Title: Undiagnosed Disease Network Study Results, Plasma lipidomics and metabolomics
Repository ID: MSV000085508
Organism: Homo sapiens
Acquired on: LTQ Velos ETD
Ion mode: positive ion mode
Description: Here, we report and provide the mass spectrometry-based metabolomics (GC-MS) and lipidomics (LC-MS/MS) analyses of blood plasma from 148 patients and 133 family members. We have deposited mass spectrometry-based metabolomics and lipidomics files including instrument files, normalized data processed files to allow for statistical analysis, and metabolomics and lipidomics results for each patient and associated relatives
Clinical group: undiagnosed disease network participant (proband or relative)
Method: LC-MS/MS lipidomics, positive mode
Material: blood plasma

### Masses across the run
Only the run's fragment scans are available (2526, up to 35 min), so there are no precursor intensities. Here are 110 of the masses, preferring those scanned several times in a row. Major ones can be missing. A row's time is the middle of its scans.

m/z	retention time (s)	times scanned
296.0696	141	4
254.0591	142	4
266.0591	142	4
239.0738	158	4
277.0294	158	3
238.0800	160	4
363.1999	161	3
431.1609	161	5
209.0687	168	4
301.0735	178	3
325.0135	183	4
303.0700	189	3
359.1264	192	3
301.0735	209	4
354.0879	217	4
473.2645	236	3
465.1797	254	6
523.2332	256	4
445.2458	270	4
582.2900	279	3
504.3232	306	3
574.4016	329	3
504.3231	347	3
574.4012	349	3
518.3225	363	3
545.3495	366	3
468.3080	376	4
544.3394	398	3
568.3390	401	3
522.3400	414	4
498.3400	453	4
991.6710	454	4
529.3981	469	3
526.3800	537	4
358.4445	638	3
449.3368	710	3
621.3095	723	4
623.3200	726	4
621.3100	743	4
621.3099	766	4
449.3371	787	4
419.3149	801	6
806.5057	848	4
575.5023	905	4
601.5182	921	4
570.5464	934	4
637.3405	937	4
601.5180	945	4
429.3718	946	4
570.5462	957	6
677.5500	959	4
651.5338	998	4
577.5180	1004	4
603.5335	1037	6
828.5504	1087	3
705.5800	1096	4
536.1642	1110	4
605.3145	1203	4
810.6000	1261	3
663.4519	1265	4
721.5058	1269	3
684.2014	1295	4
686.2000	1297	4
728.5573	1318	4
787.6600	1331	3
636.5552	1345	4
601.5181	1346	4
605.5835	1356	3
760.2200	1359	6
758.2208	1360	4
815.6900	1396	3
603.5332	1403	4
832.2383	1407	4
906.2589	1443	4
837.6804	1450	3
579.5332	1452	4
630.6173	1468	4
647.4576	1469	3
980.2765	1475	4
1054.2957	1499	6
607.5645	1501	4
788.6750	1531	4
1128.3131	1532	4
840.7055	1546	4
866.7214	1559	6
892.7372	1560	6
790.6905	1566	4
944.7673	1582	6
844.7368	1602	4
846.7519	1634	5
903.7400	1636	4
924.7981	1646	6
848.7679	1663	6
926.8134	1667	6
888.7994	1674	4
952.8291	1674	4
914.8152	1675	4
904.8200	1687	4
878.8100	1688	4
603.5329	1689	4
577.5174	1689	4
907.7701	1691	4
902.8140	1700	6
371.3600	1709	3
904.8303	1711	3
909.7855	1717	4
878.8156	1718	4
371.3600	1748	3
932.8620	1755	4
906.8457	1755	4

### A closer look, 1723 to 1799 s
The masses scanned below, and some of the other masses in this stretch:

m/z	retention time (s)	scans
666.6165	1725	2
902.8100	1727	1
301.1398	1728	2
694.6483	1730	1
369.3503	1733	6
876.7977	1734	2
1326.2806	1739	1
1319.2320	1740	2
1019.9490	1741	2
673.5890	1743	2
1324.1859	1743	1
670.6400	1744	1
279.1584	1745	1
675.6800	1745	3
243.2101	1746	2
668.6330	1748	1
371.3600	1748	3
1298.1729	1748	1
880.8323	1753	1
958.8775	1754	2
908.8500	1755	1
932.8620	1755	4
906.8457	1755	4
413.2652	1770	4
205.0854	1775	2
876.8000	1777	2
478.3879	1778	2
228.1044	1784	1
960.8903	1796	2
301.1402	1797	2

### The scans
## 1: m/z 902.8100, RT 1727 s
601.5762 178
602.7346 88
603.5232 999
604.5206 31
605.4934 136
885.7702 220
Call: Ion formula probably C57H108NO6+.
Fragment ions:
  601.5762 C37H77O5+
  603.5232 C38H69NO4+•

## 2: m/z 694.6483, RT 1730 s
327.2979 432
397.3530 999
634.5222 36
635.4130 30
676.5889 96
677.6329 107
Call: Ion formula probably C47H84NO2+. This scan alone may not settle the call. Some main peaks are unassigned, so the spectrum may be mixed.

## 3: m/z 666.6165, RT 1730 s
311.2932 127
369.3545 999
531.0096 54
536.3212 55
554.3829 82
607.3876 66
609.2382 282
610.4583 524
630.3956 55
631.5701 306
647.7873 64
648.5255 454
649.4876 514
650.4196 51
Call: Ion formula probably C45H80NO2+. Some main peaks are unassigned, so the spectrum may be mixed.

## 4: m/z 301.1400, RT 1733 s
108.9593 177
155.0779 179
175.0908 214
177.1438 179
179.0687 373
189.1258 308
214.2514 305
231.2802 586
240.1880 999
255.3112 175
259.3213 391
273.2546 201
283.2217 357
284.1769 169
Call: Ion formula probably C16H22NaO4+. This scan alone may not settle the call.

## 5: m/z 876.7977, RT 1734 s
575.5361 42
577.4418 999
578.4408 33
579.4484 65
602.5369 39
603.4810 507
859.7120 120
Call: Ion formula C55H106NO6+; adduct and structure open. This scan alone may not settle the call. Some main peaks are unassigned, so the spectrum may be mixed.

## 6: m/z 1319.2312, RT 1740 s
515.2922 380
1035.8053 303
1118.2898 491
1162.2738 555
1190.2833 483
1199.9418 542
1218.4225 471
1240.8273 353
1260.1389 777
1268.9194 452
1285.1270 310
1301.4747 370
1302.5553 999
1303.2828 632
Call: Ion formula C90H160NO4+; adduct and structure open. Another ion of the same compound would help confirm this. Some main peaks are unassigned, so the spectrum may be mixed.

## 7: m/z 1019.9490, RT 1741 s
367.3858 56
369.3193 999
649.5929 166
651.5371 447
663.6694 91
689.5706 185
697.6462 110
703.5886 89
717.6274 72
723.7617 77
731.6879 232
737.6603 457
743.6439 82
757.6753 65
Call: Ion formula probably C72H123O2+. This scan alone may not settle the call. Some main peaks are unassigned, so the spectrum may be mixed.

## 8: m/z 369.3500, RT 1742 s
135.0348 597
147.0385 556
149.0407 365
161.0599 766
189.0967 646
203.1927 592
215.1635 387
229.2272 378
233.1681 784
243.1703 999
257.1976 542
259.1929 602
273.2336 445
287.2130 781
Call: Ion formula probably C27H45+. This scan alone may not settle the call. Some main peaks are unassigned, so the spectrum may be mixed.

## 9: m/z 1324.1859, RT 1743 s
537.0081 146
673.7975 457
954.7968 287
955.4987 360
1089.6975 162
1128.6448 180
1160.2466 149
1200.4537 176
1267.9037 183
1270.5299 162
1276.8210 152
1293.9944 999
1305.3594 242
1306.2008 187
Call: Ion formula probably C90H156NaO4+. Another ion of the same compound would help confirm this.

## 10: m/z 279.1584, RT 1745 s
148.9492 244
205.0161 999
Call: Ion formula probably C16H23O4+. Some main peaks are unassigned, so the spectrum may be mixed.

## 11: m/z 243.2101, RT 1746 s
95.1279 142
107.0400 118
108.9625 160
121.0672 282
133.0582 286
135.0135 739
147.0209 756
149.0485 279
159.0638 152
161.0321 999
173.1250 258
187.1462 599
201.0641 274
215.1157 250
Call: Ion formula C18H27+; adduct and structure open. This scan alone may not settle the call. Some main peaks are unassigned, so the spectrum may be mixed.

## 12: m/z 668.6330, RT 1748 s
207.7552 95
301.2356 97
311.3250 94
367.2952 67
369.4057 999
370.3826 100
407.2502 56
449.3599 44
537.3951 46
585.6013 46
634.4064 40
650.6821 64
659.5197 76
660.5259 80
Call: Ion formula C45H82NO2+; adduct and structure open. This scan alone may not settle the call.

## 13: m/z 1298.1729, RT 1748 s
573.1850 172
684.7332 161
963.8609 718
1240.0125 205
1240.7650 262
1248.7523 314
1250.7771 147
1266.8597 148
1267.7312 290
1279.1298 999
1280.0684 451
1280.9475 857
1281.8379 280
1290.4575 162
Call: Ion formula probably C90H153O4+. Another ion of the same compound would help confirm this.

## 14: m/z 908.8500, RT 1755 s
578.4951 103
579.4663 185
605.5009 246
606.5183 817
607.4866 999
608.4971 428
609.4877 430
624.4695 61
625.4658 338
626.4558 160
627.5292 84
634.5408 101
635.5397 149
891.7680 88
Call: Ion formula probably C57H112NO6+. The selected precursor is its M+2 isotope peak.

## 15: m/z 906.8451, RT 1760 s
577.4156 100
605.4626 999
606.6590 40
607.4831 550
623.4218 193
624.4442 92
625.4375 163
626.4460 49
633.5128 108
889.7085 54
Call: Ion formula probably C57H112NO6+. Some main peaks are unassigned, so the spectrum may be mixed.

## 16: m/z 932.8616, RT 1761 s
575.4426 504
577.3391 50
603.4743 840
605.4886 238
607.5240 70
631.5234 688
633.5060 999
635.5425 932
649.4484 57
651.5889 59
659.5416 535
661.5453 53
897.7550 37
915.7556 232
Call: Ion formula probably C59H114NO6+. Some main peaks are unassigned, so the spectrum may be mixed.

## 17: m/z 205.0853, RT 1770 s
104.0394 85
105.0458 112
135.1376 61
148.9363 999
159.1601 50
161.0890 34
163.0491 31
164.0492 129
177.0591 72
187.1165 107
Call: Ion formula probably C12H13O3+. This scan alone may not settle the call. Some main peaks are unassigned, so the spectrum may be mixed.

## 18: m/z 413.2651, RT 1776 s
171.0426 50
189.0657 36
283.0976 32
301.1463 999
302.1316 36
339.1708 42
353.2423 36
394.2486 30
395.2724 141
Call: Ion formula probably C24H38NaO4+. Some main peaks are unassigned, so the spectrum may be mixed.

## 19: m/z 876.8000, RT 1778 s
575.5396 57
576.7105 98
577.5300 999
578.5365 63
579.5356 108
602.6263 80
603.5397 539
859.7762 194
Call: Ion formula C55H106NO6+; adduct and structure open.

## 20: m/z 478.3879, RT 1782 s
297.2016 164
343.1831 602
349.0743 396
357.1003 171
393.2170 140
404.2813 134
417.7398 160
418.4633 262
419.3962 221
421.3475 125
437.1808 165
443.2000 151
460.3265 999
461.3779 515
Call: Ion formula probably C29H52NO4+. Some main peaks are unassigned, so the spectrum may be mixed.

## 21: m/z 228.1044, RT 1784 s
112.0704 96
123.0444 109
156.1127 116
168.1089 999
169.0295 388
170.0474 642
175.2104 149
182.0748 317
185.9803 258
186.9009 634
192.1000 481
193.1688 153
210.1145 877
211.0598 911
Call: Fragments with one fitting formula: 156.1127 C7H14N3O+, 123.0444 C7H7O2+. No formula scored well. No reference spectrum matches.

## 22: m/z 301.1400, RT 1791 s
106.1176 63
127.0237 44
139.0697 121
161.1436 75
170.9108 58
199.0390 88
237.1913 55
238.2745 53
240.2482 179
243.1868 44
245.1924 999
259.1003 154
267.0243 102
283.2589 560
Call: Ion formula probably C16H22NaO4+. This scan alone may not settle the call.

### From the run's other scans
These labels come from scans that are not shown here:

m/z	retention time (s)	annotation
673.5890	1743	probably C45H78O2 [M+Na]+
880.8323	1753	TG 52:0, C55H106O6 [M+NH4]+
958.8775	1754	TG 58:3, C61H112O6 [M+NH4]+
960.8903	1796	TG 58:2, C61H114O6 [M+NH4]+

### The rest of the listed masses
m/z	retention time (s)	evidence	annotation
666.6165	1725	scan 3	tentatively C45H80NO2+ (the spectrum may be mixed)
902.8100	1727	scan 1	tentatively C57H108NO6+
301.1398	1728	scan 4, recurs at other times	tentatively C16H22NaO4+ (perhaps background, or a peak's tail)
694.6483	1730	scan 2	tentatively C47H84NO2+ (the spectrum may be mixed)
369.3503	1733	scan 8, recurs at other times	tentatively C27H45+ (the spectrum may be mixed) (perhaps background, or a peak's tail)
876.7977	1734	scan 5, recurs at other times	probably C55H106NO6+ (the spectrum may be mixed) (perhaps background, or a peak's tail)
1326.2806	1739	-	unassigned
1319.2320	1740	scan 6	probably C90H160NO4+ (the spectrum may be mixed)
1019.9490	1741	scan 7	tentatively C72H123O2+ (the spectrum may be mixed)
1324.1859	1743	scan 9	tentatively C90H156NaO4+
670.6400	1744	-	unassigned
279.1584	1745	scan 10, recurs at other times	tentatively C16H23O4+ (the spectrum may be mixed) (perhaps background, or a peak's tail)
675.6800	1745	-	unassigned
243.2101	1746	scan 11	probably C18H27+ (the spectrum may be mixed)
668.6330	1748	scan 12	probably C45H82NO2+
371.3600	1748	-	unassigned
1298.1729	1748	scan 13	tentatively C90H153O4+
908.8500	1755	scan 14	perhaps an isotope peak of C57H112NO6+
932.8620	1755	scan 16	tentatively C59H114NO6+ (the spectrum may be mixed)
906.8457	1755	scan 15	tentatively C57H112NO6+ (the spectrum may be mixed)
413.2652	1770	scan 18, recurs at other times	tentatively C24H38NaO4+ (the spectrum may be mixed) (perhaps background, or a peak's tail)
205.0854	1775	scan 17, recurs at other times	tentatively C12H13O3+ (the spectrum may be mixed) (perhaps background, or a peak's tail)
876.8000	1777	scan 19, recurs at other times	probably C55H106NO6+ (perhaps background, or a peak's tail)
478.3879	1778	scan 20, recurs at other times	tentatively C29H52NO4+ (the spectrum may be mixed) (perhaps background, or a peak's tail)
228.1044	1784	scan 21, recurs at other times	unassigned (perhaps background, or a peak's tail)
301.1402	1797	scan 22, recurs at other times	tentatively C16H22NaO4+ (perhaps background, or a peak's tail)